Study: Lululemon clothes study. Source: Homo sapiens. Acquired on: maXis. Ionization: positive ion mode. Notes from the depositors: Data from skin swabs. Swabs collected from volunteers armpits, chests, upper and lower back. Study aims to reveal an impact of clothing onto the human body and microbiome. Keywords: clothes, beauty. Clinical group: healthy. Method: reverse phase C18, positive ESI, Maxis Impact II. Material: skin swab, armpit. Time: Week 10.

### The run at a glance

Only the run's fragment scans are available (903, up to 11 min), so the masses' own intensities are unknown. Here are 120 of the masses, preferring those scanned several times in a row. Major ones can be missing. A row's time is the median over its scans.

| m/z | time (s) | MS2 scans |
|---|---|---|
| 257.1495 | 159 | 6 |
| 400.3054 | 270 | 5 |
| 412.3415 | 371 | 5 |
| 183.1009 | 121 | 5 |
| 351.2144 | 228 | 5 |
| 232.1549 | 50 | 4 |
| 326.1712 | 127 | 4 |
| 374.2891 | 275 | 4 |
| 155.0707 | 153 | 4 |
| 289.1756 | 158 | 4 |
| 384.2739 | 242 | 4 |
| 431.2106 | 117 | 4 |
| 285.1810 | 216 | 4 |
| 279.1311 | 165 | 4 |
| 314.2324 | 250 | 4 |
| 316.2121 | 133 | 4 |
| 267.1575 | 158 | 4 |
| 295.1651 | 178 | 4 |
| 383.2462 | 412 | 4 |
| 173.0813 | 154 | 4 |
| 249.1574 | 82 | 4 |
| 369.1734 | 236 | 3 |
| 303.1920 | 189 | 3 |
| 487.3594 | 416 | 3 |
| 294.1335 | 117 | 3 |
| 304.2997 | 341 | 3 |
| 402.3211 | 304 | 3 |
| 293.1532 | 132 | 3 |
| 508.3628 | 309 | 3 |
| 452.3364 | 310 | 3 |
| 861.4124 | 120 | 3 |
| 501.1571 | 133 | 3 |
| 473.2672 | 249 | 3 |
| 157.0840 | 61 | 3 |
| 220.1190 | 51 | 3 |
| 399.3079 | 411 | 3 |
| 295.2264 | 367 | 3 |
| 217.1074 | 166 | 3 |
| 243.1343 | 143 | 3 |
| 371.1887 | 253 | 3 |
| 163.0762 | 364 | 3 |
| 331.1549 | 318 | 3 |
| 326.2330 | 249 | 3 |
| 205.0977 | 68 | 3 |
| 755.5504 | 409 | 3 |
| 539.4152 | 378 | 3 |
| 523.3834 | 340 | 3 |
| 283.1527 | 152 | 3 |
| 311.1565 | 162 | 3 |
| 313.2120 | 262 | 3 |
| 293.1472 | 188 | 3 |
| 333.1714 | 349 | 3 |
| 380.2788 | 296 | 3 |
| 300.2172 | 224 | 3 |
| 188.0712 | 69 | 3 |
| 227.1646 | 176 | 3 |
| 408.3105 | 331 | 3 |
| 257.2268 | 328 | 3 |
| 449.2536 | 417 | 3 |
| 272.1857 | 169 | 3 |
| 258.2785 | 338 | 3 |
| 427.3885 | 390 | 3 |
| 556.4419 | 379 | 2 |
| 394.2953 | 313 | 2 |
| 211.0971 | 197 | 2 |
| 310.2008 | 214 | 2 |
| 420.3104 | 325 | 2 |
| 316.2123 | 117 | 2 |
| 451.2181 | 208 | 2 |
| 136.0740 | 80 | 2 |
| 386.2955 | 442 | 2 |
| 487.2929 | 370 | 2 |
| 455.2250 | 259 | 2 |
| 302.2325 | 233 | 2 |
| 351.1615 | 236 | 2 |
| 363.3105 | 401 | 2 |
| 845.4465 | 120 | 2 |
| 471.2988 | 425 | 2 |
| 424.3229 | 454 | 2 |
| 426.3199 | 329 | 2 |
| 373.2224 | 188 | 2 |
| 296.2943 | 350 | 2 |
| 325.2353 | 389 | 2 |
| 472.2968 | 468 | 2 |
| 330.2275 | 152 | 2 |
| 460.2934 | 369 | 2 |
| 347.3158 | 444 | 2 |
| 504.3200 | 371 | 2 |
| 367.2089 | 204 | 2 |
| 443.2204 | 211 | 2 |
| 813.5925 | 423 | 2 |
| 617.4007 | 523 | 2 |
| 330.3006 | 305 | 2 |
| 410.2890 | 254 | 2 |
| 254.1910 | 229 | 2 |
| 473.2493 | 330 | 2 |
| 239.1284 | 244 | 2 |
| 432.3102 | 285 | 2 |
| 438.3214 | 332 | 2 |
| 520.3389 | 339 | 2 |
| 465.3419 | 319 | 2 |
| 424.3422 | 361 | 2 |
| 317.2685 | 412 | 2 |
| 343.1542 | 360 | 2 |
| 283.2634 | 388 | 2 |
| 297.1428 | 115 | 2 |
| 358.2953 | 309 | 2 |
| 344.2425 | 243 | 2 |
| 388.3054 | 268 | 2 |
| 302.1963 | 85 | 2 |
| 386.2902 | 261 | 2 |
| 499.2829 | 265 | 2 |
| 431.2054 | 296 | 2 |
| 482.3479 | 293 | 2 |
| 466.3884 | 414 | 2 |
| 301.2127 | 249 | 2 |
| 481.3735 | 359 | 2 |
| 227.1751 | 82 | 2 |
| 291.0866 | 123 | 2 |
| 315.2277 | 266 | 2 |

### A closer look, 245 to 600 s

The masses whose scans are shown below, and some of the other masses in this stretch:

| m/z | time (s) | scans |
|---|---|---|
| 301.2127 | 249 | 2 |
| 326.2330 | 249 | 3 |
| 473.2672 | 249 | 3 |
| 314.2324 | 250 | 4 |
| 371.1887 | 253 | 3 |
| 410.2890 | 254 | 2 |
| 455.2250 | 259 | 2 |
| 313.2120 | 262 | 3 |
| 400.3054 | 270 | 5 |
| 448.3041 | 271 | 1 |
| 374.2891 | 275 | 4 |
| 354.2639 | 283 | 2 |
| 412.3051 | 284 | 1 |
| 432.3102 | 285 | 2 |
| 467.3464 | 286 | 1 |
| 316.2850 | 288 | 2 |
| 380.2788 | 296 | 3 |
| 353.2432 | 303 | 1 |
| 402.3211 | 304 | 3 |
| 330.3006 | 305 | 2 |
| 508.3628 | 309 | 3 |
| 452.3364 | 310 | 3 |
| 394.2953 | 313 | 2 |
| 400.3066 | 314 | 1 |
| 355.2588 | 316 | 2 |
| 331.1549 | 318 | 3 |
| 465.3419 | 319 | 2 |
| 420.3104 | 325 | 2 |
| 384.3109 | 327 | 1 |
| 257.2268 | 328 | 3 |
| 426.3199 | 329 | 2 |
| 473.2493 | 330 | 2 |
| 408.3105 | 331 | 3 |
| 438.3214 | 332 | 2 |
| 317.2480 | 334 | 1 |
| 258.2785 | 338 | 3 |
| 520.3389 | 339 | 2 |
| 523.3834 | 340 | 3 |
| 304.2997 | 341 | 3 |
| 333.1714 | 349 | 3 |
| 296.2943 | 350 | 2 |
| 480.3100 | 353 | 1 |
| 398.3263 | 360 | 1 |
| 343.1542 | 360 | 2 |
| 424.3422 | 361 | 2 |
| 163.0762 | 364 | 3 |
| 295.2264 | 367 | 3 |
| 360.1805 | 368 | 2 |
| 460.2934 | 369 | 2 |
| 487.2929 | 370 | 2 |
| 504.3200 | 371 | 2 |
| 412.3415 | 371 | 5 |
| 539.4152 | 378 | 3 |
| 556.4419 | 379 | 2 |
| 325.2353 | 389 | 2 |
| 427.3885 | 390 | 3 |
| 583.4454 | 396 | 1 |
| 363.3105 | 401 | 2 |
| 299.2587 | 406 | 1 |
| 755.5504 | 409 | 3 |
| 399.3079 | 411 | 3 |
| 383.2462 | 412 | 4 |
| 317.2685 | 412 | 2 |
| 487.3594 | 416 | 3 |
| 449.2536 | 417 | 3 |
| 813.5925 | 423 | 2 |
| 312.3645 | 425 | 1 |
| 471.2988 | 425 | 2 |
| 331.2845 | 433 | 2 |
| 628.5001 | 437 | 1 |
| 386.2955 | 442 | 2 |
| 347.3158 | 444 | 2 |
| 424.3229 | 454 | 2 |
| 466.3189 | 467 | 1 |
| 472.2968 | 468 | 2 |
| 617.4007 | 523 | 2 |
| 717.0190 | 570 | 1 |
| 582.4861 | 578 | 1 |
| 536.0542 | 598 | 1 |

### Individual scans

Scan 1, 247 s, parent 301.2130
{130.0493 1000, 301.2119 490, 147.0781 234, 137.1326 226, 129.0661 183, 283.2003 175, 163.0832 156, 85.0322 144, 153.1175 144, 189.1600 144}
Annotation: Ion C15H29N2O4+, likely [M+H]+ of C15H28N2O4; structure open. Estimated probability 0.93.
Peak assignments: 129.0661 C5H9N2O2+ loss of C10H20O2 | 130.0493 C5H8NO3+ loss of C10H21NO | 137.1326 C10H17+ loss of C5H12N2O4 | 147.0781 C5H11N2O3+ loss of C10H18O | 189.1600 C9H21N2O2+ loss of C6H8O2 | 283.2003 C15H27N2O3+ loss of H2O | 301.2119 C15H29N2O4+ precursor
Structure candidates for C15H28N2O4 [M+H]+, most likely first: Gln-C10:0, CCCCCCCCCC(=O)NC(CCC(N)=O)C(=O)O: 0.14 | not listed: 0.86

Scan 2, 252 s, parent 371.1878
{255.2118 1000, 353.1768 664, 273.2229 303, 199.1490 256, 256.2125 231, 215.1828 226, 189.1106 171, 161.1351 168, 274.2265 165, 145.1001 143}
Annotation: Ion formula C19H31O5S+; adduct and structure open. Estimated probability 0.91.
Peak assignments: 145.1001 C11H13+ | 161.1351 C9H21S+ | 189.1106 C9H17O4+ loss of C10H14OS | 199.1490 C15H19+ | 215.1828 C13H27S+ loss of C6H4O5 | 255.2118 C16H31S+ loss of C3O5 | 273.2229 C19H29O+ loss of H2O4S | 353.1768 C19H29O4S+ loss of H2O

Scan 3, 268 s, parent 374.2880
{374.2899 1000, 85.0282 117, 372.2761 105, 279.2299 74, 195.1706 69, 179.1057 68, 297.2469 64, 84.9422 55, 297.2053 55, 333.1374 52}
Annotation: Level 3: CAR 13:0;O | C20H39NO5 | [M+H]+.
Peak assignments: 85.0282 C4H5O2+ | 179.1057 C11H15O2+ | 279.2299 C18H31O2+ | 297.2053 C17H29O4+ | 374.2899 C20H40NO5+ precursor

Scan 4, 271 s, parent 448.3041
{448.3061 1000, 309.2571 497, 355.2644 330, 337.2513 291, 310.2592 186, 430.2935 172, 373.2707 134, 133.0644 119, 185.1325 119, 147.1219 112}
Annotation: Ion formula C26H42NO5+; adduct and structure open. Estimated probability 0.98.
Peak assignments: 133.0644 C9H9O+ | 185.1325 C14H17+ | 309.2571 C23H33+ loss of C3H9NO5 | 337.2513 C24H33O+ | 355.2644 C24H35O2+ loss of C2H7NO3 | 373.2707 C24H37O3+ loss of C2H5NO2 | 430.2935 C26H40NO4+ loss of H2O | 448.3061 C26H42NO5+ precursor

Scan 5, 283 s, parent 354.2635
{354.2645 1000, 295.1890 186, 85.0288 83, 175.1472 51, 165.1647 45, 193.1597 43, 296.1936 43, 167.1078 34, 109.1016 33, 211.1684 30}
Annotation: acylcarnitine; CAR 13:2; C20H35NO4; [M+H]+.
Peak assignments: 85.0288 C4H5O2+ | 109.1016 C8H13+ | 165.1647 C12H21+ loss of C8H15NO4 | 167.1078 C10H15O2+ loss of C10H21NO2 | 175.1472 C13H19+ loss of C7H17NO4 | 193.1597 C13H21O+ loss of C7H15NO3 | 211.1684 C13H23O2+ loss of C7H13NO2 | 295.1890 C17H27O4+ loss of C3H9N | 354.2645 C20H36NO4+ precursor

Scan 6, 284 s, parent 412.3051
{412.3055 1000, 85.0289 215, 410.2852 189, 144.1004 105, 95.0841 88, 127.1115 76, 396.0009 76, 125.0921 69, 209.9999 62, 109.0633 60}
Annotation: Level 3: CAR 16:2;O | C23H41NO5 | [M+H]+.
Peak assignments: 85.0289 C4H5O2+ | 95.0841 C7H11+ | 109.0633 C7H9O+ | 127.1115 C8H15O+ | 144.1004 C7H14NO2+ | 412.3055 C23H42NO5+ precursor

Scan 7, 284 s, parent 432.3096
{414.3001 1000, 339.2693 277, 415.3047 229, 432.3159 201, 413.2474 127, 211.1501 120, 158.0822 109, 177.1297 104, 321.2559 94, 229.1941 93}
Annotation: Ion formula C26H42NO4+; adduct and structure open. Estimated probability 0.99.
Peak assignments: 158.0822 C7H12NO3+ | 211.1501 C16H19+ | 229.1941 C17H25+ | 321.2559 C24H33+ | 339.2693 C24H35O+ loss of C2H7NO3 | 414.3001 C26H40NO3+ loss of H2O | 432.3159 C26H42NO4+ precursor

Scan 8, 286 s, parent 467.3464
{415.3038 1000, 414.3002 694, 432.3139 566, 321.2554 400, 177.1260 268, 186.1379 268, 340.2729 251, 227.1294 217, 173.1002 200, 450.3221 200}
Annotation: [M+NH4]+ of C26H43NO5; best candidate, uncertain: glycodeoxycholic acid, CC(CCC(=O)NCC(=O)O)C1CCC2C3CCC4CC(O)CCC4(C)C3CC(O)C12C. Estimated probability 0.57.
Peak assignments: 177.1260 C12H17O+ | 227.1294 C12H19O4+ | 414.3002 C26H40NO3+ loss of 2 H2O + NH3 | 432.3139 C26H42NO4+ loss of H2O + NH3 | 450.3221 C26H44NO5+ loss of NH3
Structure candidates for C26H43NO5 [M+NH4]+, most likely first: glycodeoxycholic acid, CC(CCC(=O)NCC(=O)O)C1CCC2C3CCC4CC(O)CCC4(C)C3CC(O)C12C: 0.57 | not listed: 0.43

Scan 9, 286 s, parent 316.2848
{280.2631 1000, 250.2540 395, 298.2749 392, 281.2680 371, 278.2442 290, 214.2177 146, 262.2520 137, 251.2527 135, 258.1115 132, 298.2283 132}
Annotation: Ion formula C18H38NO3+; adduct and structure open. Estimated probability 0.91.
Peak assignments: 214.2177 C13H28NO+ loss of C5H10O2 | 250.2540 C17H32N+ | 262.2520 C18H32N+ loss of 3 H2O | 280.2631 C18H34NO+ loss of 2 H2O | 298.2749 C18H36NO2+ loss of H2O
Structure candidates for C18H37NO3 [M+H]+, most likely first: Prosopine, CC(O)CCCCCCCCCCC1CCC(O)C(CO)N1: 0.10 | not listed: 0.90

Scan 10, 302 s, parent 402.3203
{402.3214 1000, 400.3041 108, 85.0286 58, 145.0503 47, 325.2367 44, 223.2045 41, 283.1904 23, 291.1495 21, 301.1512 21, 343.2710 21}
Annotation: acylcarnitine; CAR 15:0;O; C22H43NO5; [M+H]+.
Peak assignments: 85.0286 C4H5O2+ | 145.0503 C6H9O4+ | 223.2045 C15H27O+ loss of C7H17NO4 | 325.2367 C19H33O4+ | 402.3214 C22H44NO5+ precursor

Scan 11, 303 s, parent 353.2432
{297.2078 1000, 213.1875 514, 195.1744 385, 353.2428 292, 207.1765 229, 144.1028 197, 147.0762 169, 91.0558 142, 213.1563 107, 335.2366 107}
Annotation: Ranked ion formulas (unconfirmed): C19H33N2O4+, score 0.83. The first would be C19H32N2O4 as [M+H]+. If C19H33N2O4+: fragment formulas: 335.2366 C19H31N2O3+, 297.2078 C17H29O4+, 213.1875 C13H25O2+, 207.1765 C14H23O+, 195.1744 C13H23O+, 147.0762 C5H11N2O3+, 144.1028 C7H14NO2+, 91.0558 C7H7+. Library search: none.

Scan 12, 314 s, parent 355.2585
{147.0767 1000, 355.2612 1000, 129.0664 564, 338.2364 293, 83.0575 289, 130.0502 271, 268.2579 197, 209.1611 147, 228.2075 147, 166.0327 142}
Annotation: Ion formula C19H35N2O4+; adduct and structure open. Estimated probability 0.97.
Peak assignments: 129.0664 C5H9N2O2+ | 130.0502 C5H8NO3+ | 147.0767 C5H11N2O3+ | 338.2364 C19H32NO4+ loss of NH3 | 355.2612 C19H35N2O4+ precursor

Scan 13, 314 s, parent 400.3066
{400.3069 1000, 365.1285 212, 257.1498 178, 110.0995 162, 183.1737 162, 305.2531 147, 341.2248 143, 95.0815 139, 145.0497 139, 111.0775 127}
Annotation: Tentative composition C22H42NO5+. This ion alone may not settle the call.

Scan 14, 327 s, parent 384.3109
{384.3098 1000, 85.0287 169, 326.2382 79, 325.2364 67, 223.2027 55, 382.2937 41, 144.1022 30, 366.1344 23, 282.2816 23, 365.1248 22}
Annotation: Fragments are those of a acylcarnitine. Mass fits CAR 15:1, C22H41NO4, as [M+H]+.
Peak assignments: 85.0287 C4H5O2+ | 144.1022 C7H14NO2+ | 282.2816 C18H36NO+ loss of C4H6O3 | 325.2364 C19H33O4+ loss of C3H9N | 384.3098 C22H42NO4+ precursor

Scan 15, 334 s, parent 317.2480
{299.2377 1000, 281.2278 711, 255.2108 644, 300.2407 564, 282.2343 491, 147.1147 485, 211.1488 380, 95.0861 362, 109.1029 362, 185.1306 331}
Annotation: Ion formula C21H33O2+; adduct and structure open. Estimated probability 0.98.
Peak assignments: 95.0861 C7H11+ | 109.1029 C8H13+ | 185.1306 C14H17+ loss of C7H16O2 | 255.2108 C19H27+ loss of C2H6O2 | 281.2278 C21H29+ loss of 2 H2O | 299.2377 C21H31O+ loss of H2O

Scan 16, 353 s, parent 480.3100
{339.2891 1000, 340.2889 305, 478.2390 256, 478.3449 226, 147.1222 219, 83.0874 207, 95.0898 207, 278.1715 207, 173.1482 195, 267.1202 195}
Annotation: lysophosphatidylethanolamine; LPE 18:1; C23H46NO7P; [M+H]+.
Peak assignments: 83.0874 C6H11+ | 339.2891 C21H39O3+ loss of C2H8NO4P

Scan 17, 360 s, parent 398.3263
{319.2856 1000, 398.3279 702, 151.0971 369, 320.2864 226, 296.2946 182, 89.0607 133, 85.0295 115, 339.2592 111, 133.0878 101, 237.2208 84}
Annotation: Tentative composition C23H44NO4+. A better scan would help confirm this. Estimated probability 0.81.
Peak assignments: 85.0295 C4H5O2+ | 151.0971 C6H15O4+ | 237.2208 C16H29O+ loss of C7H15NO3 | 296.2946 C19H38NO+ loss of C4H6O3 | 319.2856 C18H39O4+ loss of C5H5N | 398.3279 C23H44NO4+ precursor

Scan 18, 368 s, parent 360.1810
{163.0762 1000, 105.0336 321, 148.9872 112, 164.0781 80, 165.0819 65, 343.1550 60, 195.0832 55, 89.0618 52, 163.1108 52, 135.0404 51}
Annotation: Ion formula C20H26NO5+; adduct and structure open. Estimated probability 0.96.
Peak assignments: 105.0336 C7H5O+ | 163.0762 C10H11O2+ loss of C10H15NO3 | 163.1108 C11H15O+ loss of C9H11NO4 | 343.1550 C20H23O5+ loss of NH3

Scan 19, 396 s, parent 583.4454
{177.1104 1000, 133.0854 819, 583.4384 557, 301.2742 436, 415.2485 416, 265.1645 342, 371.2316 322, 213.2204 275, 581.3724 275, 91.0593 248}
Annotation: Tentatively Polidocanol, CCCCCCCCCCCCOCCOCCOCCOCCOCCOCCOCCOCCOCCO or a related isomer (C30H62O10, [M+H]+).

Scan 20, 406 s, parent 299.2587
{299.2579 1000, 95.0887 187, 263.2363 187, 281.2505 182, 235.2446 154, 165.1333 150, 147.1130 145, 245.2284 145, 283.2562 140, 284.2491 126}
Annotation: Ion C18H35O3+, likely [M+H]+ of C18H34O3; structure open.

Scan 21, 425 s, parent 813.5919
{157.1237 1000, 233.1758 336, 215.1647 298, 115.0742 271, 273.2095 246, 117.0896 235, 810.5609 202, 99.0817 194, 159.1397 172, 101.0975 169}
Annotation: Small ions: 159.1397 C9H19O2+. No formula scored well. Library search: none.

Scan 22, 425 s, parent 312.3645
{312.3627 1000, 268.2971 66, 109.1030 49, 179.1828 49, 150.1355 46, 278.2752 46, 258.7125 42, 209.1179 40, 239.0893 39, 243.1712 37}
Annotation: Tentative composition C21H46N+. A better scan would help confirm this.

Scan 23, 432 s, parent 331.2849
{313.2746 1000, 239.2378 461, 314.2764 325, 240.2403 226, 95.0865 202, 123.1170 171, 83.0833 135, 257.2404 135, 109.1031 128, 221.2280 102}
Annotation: Ion formula C19H39O4+; adduct and structure open. Estimated probability 0.99.
Peak assignments: 95.0865 C7H11+ | 109.1031 C8H13+ | 123.1170 C9H15+ | 221.2280 C16H29+ | 239.2378 C16H31O+ loss of C3H8O3 | 313.2746 C19H37O3+ loss of H2O

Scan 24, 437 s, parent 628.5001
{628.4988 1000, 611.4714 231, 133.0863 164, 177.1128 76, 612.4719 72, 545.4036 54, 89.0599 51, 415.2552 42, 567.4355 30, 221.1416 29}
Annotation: Ion C32H70NO10+, likely [M+NH4]+ of C32H66O10; structure open. Estimated probability 0.92.
Peak assignments: 89.0599 C4H9O2+ | 133.0863 C6H13O3+ | 177.1128 C8H17O4+ | 415.2552 C18H39O10+ | 611.4714 C32H67O10+ loss of NH3 | 628.4988 C32H70NO10+ precursor
Structure candidates for C32H66O10 [M+NH4]+, most likely first: CCCCCCCCCCCCCCOCCOCCOCCOCCOCCOCCOCCOCCOCCO: 0.47 | not listed: 0.53

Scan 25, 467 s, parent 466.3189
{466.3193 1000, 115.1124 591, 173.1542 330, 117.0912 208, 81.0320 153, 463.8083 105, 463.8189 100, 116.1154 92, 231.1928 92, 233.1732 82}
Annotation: No formula scored well. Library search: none.

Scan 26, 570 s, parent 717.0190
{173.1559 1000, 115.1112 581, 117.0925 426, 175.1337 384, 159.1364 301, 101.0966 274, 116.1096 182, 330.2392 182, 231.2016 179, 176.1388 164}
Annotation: No formula scored well. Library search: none.

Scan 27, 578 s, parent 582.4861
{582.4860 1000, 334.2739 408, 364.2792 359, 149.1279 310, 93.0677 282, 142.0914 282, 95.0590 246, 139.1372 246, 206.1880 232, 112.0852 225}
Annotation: No formula scored well. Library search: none.

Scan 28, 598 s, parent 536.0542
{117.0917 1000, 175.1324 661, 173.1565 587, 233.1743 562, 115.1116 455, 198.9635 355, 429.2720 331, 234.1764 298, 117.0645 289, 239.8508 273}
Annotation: Small ions: 117.0645 C4H9N2O2+. No formula scored well. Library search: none.

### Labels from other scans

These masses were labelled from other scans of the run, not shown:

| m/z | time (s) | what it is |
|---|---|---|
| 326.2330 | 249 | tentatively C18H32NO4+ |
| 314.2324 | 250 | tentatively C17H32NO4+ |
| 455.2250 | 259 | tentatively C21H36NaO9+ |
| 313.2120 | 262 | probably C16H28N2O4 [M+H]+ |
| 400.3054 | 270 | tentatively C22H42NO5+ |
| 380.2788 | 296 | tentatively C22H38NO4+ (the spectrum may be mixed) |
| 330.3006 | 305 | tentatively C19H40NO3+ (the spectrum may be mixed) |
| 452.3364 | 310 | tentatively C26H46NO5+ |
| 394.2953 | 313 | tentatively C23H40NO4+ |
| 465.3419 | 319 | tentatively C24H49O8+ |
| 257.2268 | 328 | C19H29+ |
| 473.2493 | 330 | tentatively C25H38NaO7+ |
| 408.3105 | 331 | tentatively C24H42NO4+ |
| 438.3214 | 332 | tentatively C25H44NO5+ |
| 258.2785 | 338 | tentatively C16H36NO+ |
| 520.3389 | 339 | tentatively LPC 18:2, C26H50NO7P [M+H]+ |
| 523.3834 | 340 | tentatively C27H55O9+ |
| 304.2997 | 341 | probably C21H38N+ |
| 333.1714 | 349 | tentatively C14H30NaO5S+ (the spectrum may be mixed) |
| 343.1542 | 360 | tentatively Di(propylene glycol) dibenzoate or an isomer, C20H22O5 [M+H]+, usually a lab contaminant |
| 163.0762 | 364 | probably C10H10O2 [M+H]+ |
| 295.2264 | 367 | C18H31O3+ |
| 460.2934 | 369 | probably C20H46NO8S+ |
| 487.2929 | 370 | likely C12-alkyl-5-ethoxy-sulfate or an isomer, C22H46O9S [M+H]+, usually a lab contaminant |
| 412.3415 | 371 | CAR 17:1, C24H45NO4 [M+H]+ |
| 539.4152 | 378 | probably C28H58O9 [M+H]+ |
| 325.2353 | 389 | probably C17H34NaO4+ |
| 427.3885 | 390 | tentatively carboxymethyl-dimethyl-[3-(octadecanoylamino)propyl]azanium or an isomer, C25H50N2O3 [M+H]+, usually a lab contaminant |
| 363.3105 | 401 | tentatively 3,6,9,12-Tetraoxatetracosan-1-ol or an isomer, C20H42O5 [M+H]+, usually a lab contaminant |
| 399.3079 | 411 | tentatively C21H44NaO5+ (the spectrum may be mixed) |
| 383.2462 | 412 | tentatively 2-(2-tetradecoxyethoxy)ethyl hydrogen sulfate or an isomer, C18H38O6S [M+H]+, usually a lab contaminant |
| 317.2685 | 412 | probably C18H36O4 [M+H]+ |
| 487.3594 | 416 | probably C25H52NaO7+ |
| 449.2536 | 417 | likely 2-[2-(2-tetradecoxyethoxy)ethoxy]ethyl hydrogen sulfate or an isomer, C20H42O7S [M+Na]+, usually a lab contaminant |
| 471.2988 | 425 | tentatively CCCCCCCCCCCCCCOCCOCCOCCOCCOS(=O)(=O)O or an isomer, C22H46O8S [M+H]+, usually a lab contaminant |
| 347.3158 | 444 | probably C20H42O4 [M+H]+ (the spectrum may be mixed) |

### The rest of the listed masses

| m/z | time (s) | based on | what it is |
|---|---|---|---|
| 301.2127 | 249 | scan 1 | probably C15H28N2O4 [M+H]+ |
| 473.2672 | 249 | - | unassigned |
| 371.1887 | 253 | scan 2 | C19H31O5S+ |
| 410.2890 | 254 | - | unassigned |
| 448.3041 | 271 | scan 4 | C26H42NO5+ |
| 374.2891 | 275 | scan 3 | CAR 13:0;O, C20H39NO5 [M+H]+ |
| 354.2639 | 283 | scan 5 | CAR 13:2, C20H35NO4 [M+H]+ |
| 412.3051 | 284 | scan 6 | CAR 16:2;O, C23H41NO5 [M+H]+ |
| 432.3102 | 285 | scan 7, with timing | probably [M+H-H2O]+ of the molecule that gives 467.3464 (tentatively glycodeoxycholic acid) |
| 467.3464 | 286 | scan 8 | tentatively glycodeoxycholic acid, C26H43NO5 [M+NH4]+ |
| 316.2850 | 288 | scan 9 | C18H38NO3+ |
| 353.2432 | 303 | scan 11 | unassigned |
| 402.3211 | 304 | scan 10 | CAR 15:0;O, C22H43NO5 [M+H]+ |
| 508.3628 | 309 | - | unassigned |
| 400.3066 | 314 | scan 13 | tentatively C22H42NO5+ |
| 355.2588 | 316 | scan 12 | C19H35N2O4+ |
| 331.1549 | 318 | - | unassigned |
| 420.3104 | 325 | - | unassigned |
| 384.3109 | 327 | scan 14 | CAR 15:1, C22H41NO4 [M+H]+ |
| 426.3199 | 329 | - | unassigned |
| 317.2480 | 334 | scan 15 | C21H33O2+ |
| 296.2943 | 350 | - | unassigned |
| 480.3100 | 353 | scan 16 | LPE 18:1, C23H46NO7P [M+H]+ |
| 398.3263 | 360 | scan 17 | tentatively C23H44NO4+ |
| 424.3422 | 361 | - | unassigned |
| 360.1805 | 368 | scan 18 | C20H26NO5+ |
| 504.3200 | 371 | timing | probably [M+NH4]+ of the molecule that gives 487.2929 (likely C12-alkyl-5-ethoxy-sulfate or an isomer), usually a lab contaminant |
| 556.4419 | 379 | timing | probably [M+NH4]+ of the molecule that gives 539.4152 (C28H58O9) |
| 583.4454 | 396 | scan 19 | tentatively Polidocanol or an isomer, C30H62O10 [M+H]+, usually a lab contaminant |
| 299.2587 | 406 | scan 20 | probably C18H34O3 [M+H]+ |
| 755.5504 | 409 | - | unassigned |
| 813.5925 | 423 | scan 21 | unassigned |
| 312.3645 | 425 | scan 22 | tentatively C21H46N+ |
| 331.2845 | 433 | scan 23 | C19H39O4+ |
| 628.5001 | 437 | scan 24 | probably C32H66O10 [M+NH4]+ |
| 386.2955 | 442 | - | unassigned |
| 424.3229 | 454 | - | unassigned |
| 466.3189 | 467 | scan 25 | unassigned |
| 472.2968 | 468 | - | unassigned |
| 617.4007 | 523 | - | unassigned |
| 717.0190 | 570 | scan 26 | unassigned |
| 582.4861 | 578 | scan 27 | unassigned |
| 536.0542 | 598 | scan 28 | unassigned |

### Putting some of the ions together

- At 286 s, 2 masses probably come from one molecule, tentatively glycodeoxycholic acid (C26H43NO5): 467.3464 [M+NH4]+ and 432.3102 [M+H-H2O]+.
- At 370 s, 2 masses probably come from one molecule, likely C12-alkyl-5-ethoxy-sulfate or an isomer (C22H46O9S), usually a lab contaminant: 487.2929 [M+H]+ and 504.3200 [M+NH4]+.
- At 378 s, 2 masses probably come from one molecule, C28H58O9: 539.4152 [M+H]+ and 556.4419 [M+NH4]+.